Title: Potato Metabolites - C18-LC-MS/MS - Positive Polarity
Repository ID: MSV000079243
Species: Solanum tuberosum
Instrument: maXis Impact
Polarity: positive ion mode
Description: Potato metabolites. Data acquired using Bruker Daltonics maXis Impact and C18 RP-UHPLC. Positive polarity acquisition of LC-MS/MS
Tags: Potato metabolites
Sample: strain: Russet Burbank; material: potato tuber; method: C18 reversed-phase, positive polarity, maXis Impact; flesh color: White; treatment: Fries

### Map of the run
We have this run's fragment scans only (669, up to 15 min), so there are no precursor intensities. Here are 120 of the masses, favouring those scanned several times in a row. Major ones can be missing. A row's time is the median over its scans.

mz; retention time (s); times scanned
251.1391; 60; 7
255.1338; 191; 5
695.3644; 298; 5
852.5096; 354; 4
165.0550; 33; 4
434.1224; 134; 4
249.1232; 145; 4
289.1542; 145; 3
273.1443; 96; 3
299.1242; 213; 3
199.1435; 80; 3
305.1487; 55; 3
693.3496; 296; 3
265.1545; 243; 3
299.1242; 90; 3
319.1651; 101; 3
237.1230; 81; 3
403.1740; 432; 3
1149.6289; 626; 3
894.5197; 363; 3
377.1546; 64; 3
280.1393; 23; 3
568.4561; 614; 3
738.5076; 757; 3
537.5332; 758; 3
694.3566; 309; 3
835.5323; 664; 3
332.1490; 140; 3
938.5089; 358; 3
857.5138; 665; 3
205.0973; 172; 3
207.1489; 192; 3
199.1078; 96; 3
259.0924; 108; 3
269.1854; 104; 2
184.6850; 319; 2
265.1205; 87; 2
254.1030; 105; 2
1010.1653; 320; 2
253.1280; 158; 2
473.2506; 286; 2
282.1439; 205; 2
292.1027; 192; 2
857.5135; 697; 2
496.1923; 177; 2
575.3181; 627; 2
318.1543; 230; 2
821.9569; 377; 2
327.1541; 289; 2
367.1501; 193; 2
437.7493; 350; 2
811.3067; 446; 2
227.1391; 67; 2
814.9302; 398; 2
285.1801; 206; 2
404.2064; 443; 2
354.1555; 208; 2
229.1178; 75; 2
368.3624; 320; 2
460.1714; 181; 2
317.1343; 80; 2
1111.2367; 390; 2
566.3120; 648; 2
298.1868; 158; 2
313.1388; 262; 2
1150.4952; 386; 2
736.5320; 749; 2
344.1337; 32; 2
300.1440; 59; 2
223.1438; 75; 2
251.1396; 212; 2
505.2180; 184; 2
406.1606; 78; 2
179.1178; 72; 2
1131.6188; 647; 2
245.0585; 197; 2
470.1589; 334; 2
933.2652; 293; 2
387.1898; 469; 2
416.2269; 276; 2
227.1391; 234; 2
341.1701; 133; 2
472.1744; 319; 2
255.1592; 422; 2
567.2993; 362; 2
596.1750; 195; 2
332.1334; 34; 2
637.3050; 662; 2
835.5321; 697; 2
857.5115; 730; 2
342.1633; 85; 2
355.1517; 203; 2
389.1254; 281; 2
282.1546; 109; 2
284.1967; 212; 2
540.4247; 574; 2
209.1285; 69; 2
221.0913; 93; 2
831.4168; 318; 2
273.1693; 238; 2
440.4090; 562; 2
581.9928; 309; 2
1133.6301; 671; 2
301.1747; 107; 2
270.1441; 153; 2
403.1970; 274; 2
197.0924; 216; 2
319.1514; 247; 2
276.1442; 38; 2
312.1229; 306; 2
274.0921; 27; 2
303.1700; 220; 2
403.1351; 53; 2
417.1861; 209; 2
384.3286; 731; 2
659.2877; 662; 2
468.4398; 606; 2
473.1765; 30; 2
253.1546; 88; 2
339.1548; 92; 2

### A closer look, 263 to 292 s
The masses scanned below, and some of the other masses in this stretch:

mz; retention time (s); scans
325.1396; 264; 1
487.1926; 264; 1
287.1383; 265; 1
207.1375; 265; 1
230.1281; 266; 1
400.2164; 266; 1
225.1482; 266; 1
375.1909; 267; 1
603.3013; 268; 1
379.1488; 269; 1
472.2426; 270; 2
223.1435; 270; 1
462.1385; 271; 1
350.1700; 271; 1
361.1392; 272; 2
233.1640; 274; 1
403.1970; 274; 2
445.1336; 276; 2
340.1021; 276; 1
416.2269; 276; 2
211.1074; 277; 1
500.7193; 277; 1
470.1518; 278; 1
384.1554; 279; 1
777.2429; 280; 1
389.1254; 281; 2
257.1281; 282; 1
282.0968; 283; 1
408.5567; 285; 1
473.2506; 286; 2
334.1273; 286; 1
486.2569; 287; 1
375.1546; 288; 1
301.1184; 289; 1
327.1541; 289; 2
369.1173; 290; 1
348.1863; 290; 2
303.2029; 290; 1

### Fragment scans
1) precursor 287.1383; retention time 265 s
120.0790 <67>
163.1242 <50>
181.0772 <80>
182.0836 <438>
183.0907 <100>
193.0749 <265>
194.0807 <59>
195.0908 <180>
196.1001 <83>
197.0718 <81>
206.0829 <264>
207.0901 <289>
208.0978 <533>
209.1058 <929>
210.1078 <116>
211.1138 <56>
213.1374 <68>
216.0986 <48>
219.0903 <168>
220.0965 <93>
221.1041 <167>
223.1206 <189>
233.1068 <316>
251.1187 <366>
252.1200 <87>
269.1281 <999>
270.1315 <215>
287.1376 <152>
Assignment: Likely formula C16H18N2O3 ([M+H]+, ion C16H19N2O3+).
Ranked candidates for C16H18N2O3 [M+H]+: 5-(9H-pyrido[3,4-b]indol-1-yl)pentane-1,2,5-triol, OCC(O)CCC(O)c1nccc2c1[nH]c1ccccc12 (in silico) (0.07); CC(C(O)CO)C(O)c1nccc2c1[nH]c1ccccc12 (in silico) (0.05); OCC(O)C(O)CCc1nccc2c1[nH]c1ccccc12 (in silico) (0.03); not listed (0.85)
Peak assignments: 182.0836 = C12H10N2+•; 183.0907 = C12H11N2+ (C4H8O3 lost); 193.0749 = C13H9N2+; 195.0908 = C13H11N2+ (C3H8O3 lost); 197.0718 = C12H9N2O+ (C4H10O2 lost); 206.0829 = C14H10N2+•; 207.0901 = C14H11N2+; 208.0978 = C11H14NO3+ (C5H5N lost); 209.1058 = C14H13N2+ (C2H6O3 lost); 213.1374 = C14H17N2+ (C2H2O3 lost); 219.0903 = C15H11N2+; 220.0965 = C12H14NO3+ (C4H5N lost); 221.1041 = C12H15NO3+•; 223.1206 = C12H17NO3+•; 233.1068 = C16H13N2+ (3 H2O lost); 251.1187 = C16H15N2O+ (2 H2O lost); 269.1281 = C16H17N2O2+ (H2O lost); 287.1376 = precursor

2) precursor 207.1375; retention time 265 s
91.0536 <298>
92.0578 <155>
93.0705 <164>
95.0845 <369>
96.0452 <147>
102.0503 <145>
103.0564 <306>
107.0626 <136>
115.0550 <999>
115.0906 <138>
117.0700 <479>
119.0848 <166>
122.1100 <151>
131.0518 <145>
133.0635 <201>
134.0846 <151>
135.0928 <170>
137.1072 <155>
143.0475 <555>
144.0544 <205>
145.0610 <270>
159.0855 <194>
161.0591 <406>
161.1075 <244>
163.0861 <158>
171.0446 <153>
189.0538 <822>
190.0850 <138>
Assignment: Likely formula C13H18O2 ([M+H]+, ion C13H19O2+). Some main peaks are unassigned, so the spectrum may be mixed.

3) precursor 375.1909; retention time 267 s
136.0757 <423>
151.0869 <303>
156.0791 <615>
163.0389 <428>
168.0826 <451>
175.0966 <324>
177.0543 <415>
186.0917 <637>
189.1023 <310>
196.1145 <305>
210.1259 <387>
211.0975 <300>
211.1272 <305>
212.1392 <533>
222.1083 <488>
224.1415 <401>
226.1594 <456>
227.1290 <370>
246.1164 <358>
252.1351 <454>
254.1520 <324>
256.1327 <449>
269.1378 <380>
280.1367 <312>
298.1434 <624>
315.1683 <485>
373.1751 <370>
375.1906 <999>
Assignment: Likely formula C20H26N2O5 ([M+H]+, ion C20H27N2O5+).
Peak assignments: 136.0757 = C8H10NO+; 151.0869 = C8H11N2O+; 163.0389 = C9H7O3+; 175.0966 = C8H15O4+; 177.0543 = C10H9O3+ (C10H18N2O2 lost); 186.0917 = C12H12NO+ (C8H15NO4 lost); 189.1023 = C11H13N2O+ (C9H14O4 lost); 210.1259 = C15H16N+ (C5H11NO5 lost); 211.0975 = C11H15O4+ (C9H12N2O lost); 211.1272 = C7H19N2O5+ (C13H8 lost); 224.1415 = C16H18N+ (C4H9NO5 lost); 226.1594 = C16H20N+ (C4H7NO5 lost); 227.1290 = C15H17NO+•; 246.1164 = C17H14N2+•; 252.1351 = C14H20O4+•; 254.1520 = C17H20NO+ (C3H7NO4 lost); 256.1327 = C16H18NO2+ (C4H9NO3 lost); 269.1378 = C14H21O5+ (C6H6N2 lost); 298.1434 = C18H20NO3+ (C2H7NO2 lost); 315.1683 = C18H23N2O3+ (C2H4O2 lost); 375.1906 = precursor

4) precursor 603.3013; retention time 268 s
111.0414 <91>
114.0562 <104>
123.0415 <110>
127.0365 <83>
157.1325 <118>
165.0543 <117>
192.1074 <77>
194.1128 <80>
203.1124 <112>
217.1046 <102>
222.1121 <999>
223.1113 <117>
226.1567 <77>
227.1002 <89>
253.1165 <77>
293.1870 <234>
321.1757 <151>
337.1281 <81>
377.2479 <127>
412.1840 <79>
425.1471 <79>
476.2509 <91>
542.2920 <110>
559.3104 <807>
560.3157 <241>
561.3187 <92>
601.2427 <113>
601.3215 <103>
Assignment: Losses from the precursor: CO2 to 559.3104.

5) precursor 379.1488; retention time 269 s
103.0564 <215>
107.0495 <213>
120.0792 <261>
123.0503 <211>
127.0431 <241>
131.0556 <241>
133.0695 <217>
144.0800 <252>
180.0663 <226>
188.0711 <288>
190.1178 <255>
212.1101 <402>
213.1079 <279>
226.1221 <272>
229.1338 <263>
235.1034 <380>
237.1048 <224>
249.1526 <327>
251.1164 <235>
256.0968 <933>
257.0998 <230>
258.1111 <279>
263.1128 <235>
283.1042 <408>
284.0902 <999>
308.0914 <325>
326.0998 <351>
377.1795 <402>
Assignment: Fragments with one fitting formula: 144.0800 C10H10N+, 107.0495 C7H7O+.

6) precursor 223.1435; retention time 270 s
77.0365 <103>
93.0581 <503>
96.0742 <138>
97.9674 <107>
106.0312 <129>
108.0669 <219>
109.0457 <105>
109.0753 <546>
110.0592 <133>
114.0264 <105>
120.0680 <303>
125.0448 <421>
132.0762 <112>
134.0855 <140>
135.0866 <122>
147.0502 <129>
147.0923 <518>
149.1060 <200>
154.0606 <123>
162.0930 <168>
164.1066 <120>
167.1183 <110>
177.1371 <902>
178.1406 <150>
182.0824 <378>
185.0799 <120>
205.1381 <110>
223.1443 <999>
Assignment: Tentative composition C12H19N2O2+.
Peak assignments: 93.0581 = C6H7N+•; 108.0669 = C6H8N2+•; 109.0753 = C6H9N2+ (C6H10O2 lost); 110.0592 = C6H8NO+ (C6H11NO lost); 120.0680 = C7H8N2+•; 147.0923 = C9H11N2+ (C3H8O2 lost); 149.1060 = C9H13N2+ (C3H6O2 lost); 164.1066 = C10H14NO+ (C2H5NO lost); 167.1183 = C9H15N2O+ (C3H4O lost); 177.1371 = C11H17N2+ (CH2O2 lost); 223.1443 = precursor

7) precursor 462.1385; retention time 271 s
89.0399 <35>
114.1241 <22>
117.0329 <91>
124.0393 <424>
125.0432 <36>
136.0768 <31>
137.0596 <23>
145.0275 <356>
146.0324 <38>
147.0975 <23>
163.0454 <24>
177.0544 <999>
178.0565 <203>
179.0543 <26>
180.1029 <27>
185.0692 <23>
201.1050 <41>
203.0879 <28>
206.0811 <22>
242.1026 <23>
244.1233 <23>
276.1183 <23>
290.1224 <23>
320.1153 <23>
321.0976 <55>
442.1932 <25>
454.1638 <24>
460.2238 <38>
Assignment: Likely formula C22H23NO10 ([M+H]+, ion C22H24NO10+).
Ranked candidates for C22H23NO10 [M+H]+: COc1cc(C=CC(=O)OCC2OC(OC(=O)c3cccnc3)C(O)C(O)C2O)ccc1O (in silico) (0.10); COc1cc(C=CC(=O)OCC2OC([n+]3cccc(C(=O)[O-])c3)C(O)C(O)C2O)ccc1O (in silico) (0.06); not listed (0.84)
Peak assignments: 117.0329 = C8H5O+; 124.0393 = C6H6NO2+; 145.0275 = C9H5O2+; 177.0544 = C10H9O3+; 321.0976 = C16H17O7+ (C6H7NO3 lost)

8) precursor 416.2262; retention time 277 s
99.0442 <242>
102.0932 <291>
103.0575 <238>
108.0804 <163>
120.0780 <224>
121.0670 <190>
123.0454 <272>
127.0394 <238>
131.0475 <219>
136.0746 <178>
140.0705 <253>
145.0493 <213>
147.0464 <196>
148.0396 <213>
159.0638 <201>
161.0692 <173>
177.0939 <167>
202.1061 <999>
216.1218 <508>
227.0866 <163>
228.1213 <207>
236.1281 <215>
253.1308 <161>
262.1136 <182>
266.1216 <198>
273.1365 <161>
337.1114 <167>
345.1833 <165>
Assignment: Fragments with one fitting formula: 127.0394 C6H7O3+, 108.0804 C7H10N+.

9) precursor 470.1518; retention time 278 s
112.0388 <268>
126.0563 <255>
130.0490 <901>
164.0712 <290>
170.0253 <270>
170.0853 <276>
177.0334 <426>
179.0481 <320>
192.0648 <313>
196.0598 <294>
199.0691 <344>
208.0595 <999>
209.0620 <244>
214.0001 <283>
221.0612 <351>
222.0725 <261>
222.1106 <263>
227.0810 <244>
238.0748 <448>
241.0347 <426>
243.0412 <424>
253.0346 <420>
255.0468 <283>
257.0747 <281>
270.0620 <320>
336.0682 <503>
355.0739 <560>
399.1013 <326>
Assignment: Fragments with one fitting formula: 130.0490 C5H8NO3+, 112.0388 C5H6NO2+.

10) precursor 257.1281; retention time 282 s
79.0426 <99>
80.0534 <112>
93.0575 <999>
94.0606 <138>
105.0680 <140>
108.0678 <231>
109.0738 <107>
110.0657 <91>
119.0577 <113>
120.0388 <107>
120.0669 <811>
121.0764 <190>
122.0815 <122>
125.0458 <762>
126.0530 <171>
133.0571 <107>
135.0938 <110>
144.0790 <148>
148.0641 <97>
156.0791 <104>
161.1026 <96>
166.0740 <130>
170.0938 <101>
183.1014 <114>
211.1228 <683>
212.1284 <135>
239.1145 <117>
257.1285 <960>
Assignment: Composition C15H17N2O2+; not identified further.
Peak assignments: 93.0575 = C6H7N+•; 108.0678 = C6H8N2+•; 120.0669 = C7H8N2+•; 121.0764 = C7H9N2+ (C8H8O2 lost); 125.0458 = C6H7NO2+•; 166.0740 = C8H10N2O2+•; 211.1228 = C14H15N2+ (CH2O2 lost); 257.1285 = precursor

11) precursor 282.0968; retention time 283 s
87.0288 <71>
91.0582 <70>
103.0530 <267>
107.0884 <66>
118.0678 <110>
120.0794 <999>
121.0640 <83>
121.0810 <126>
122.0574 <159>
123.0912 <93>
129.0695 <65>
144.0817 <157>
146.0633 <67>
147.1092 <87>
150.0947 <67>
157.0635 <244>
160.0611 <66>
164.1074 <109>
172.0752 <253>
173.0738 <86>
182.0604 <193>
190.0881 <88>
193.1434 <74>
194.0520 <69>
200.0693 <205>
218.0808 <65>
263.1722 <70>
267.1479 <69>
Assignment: Tentative composition C13H16NO6+.
Peak assignments: 103.0530 = C8H7+ (C5H9NO6 lost); 120.0794 = C8H10N+ (C5H6O6 lost); 121.0640 = C8H9O+ (C5H7NO5 lost); 129.0695 = C10H9+ (C3H7NO6 lost); 157.0635 = C11H9O+ (C2H7NO5 lost); 160.0611 = C6H10NO4+ (C7H6O2 lost); 164.1074 = C10H14NO+ (C3H2O5 lost); 172.0752 = C11H10NO+ (C2H6O5 lost); 182.0604 = C12H8NO+; 200.0693 = C12H10NO2+; 218.0808 = C12H12NO3+ (CH2O2 + H2O lost)

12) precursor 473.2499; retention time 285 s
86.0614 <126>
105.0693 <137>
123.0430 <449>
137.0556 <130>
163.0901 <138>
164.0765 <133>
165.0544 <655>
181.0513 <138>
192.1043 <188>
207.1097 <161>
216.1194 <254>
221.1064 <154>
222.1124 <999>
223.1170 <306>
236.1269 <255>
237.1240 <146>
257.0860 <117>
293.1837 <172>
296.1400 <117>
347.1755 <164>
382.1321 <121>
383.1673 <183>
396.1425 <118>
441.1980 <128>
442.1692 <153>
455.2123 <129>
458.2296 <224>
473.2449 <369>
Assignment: Losses from the precursor: C6H12O6 to 293.1837. Fragments with one fitting formula: 105.0693 C8H9+.

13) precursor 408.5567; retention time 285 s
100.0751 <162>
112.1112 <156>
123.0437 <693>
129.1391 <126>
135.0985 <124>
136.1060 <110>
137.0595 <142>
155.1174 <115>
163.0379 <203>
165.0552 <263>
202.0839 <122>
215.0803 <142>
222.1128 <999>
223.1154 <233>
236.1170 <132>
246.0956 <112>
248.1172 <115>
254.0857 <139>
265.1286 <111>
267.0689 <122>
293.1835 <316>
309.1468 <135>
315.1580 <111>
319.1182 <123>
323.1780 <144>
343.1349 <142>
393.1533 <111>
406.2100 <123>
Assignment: Fragments with one fitting formula: 129.1391 C7H17N2+, 112.1112 C7H14N+.

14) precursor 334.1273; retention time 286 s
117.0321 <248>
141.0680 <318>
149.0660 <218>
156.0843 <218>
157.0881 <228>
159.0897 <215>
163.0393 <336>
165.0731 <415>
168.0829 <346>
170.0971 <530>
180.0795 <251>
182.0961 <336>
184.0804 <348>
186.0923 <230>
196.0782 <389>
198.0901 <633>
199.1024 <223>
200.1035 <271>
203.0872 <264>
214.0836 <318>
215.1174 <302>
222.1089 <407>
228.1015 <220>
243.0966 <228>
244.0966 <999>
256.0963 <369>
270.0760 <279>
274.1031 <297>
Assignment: Tentative composition C17H20NO6+.
Peak assignments: 117.0321 = C8H5O+; 157.0881 = C11H11N+•; 163.0393 = C9H7O3+ (C8H13NO3 lost); 170.0971 = C12H12N+ (C5H8O6 lost); 180.0795 = C13H10N+ (C4H10O6 lost); 182.0961 = C13H12N+ (C4H8O6 lost); 184.0804 = C5H14NO6+ (C12H6 lost); 186.0923 = C12H12NO+ (C5H8O5 lost); 198.0901 = C13H12NO+ (C4H8O5 lost); 214.0836 = C10H14O5+•; 228.1015 = C14H14NO2+ (C3H6O4 lost); 244.0966 = C14H14NO3+ (C3H6O3 lost); 256.0963 = C15H14NO3+ (C2H6O3 lost); 270.0760 = C15H12NO4+

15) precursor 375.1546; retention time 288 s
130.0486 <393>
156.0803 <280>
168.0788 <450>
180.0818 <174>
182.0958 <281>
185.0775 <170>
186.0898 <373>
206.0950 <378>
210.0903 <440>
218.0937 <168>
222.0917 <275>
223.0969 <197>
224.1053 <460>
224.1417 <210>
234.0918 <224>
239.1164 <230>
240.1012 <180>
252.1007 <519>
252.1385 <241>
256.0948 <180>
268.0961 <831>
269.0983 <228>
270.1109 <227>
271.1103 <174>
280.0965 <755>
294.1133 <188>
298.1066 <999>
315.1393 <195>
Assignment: Tentative composition C19H23N2O6+.
Peak assignments: 130.0486 = C5H8NO3+; 156.0803 = C11H10N+; 168.0788 = C9H12O3+•; 182.0958 = C13H12N+ (C6H11NO6 lost); 185.0775 = C4H13N2O6+ (C15H10 lost); 186.0898 = C12H12NO+ (C7H11NO5 lost); 206.0950 = C15H12N+ (C4H11NO6 lost); 210.0903 = C14H12NO+ (C5H11NO5 lost); 218.0937 = C13H14O3+•; 222.0917 = C15H12NO+ (C4H11NO5 lost); 223.0969 = C12H15O4+ (C7H8N2O2 lost); 224.1053 = C15H14NO+ (C4H9NO5 lost); 224.1417 = C16H18N+ (C3H5NO6 lost); 234.0918 = C16H12NO+; 239.1164 = C15H15N2O+ (C4H8O5 lost); 240.1012 = C15H14NO2+ (C4H9NO4 lost); 252.1007 = C16H14NO2+ (C3H9NO4 lost); 252.1385 = C17H18NO+ (C2H5NO5 lost); 256.0948 = C15H14NO3+ (C4H9NO3 lost); 268.0961 = C16H14NO3+ (C3H9NO3 lost); 270.1109 = C16H16NO3+ (C3H7NO3 lost); 280.0965 = C17H14NO3+; 294.1133 = C18H16NO3+; 298.1066 = C17H16NO4+ (C2H7NO2 lost)

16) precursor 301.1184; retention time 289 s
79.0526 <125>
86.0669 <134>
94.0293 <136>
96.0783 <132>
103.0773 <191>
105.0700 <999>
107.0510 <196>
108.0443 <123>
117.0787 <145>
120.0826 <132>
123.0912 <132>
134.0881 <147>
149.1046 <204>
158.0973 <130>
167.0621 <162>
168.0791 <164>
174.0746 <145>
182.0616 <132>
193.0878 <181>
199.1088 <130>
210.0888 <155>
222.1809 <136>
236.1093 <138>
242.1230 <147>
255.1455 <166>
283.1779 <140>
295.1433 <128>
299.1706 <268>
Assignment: Likely formula C16H16N2O4 ([M+H]+, ion C16H17N2O4+).

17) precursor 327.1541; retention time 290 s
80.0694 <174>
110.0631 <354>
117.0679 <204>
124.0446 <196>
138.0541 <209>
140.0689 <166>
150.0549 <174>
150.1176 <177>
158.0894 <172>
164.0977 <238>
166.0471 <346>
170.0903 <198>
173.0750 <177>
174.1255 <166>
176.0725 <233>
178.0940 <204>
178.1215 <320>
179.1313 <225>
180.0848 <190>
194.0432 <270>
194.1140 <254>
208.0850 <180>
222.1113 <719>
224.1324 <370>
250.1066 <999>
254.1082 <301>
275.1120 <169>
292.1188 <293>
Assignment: Likely formula C15H22N2O6 ([M+H]+, ion C15H23N2O6+). A better scan would help confirm this.
Peak assignments: 138.0541 = C7H8NO2+ (C8H15NO4 lost); 150.0549 = C8H8NO2+ (C7H15NO4 lost); 178.1215 = C11H16NO+ (C4H7NO5 lost); 179.1313 = C11H17NO+•; 180.0848 = C6H14NO5+ (C9H9NO lost); 194.0432 = C9H8NO4+ (C6H15NO2 lost); 208.0850 = C10H12N2O3+•; 222.1113 = C12H16NO3+ (C3H7NO3 lost); 250.1066 = C13H16NO4+ (C2H7NO2 lost); 292.1188 = C15H18NO5+ (H2O + NH3 lost)

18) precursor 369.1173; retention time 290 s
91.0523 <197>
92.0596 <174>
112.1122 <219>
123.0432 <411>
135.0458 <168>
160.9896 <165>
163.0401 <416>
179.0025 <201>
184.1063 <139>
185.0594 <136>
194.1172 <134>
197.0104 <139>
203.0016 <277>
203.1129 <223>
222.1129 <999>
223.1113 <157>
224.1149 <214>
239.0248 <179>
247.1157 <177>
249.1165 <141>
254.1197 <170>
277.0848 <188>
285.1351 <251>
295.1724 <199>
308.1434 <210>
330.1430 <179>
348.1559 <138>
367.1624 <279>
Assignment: Tentative composition C17H21O9+. A better scan would help confirm this. Some main peaks are unassigned, so the spectrum may be mixed.

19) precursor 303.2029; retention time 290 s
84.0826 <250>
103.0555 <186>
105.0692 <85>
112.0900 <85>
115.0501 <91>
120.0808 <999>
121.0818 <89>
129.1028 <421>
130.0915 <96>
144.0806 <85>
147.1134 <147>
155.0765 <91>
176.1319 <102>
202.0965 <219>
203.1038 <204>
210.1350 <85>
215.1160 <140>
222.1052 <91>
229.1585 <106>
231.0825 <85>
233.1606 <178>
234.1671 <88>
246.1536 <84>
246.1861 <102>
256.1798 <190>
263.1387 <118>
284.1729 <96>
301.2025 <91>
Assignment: Fragments with one fitting formula: 129.1028 C6H13N2O+, 120.0808 C8H10N+, 105.0692 C8H9+. Often a marker: 120.0808 (phenylalanine immonium); isomers are possible.

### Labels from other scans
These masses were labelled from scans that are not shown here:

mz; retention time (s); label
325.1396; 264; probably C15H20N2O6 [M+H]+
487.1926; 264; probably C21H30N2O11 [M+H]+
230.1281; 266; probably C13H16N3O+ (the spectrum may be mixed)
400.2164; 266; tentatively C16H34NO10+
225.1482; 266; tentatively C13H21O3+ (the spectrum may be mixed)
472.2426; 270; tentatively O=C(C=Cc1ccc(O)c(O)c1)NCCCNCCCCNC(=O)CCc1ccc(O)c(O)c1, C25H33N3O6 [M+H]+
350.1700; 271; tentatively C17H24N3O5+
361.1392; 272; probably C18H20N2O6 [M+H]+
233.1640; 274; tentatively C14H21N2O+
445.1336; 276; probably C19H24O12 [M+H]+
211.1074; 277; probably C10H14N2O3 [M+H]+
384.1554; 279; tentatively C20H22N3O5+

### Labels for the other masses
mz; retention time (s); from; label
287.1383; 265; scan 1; probably C16H18N2O3 [M+H]+
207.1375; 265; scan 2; probably C13H18O2 [M+H]+ (the spectrum may be mixed)
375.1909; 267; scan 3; probably C20H26N2O5 [M+H]+
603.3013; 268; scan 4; unknown
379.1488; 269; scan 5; unknown
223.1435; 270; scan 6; tentatively C12H19N2O2+
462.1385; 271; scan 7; probably C22H23NO10 [M+H]+
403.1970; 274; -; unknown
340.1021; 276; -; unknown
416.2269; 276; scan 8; unknown
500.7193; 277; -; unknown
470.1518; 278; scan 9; unknown
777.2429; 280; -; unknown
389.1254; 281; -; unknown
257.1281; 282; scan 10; C15H17N2O2+
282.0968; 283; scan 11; tentatively C13H16NO6+
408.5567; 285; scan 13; unknown
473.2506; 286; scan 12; unknown
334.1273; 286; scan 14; tentatively C17H20NO6+
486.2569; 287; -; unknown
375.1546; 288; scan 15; tentatively C19H23N2O6+
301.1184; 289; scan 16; probably C16H16N2O4 [M+H]+
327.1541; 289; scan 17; probably C15H22N2O6 [M+H]+
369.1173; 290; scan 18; tentatively C17H21O9+ (the spectrum may be mixed)
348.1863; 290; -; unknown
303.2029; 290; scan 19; unknown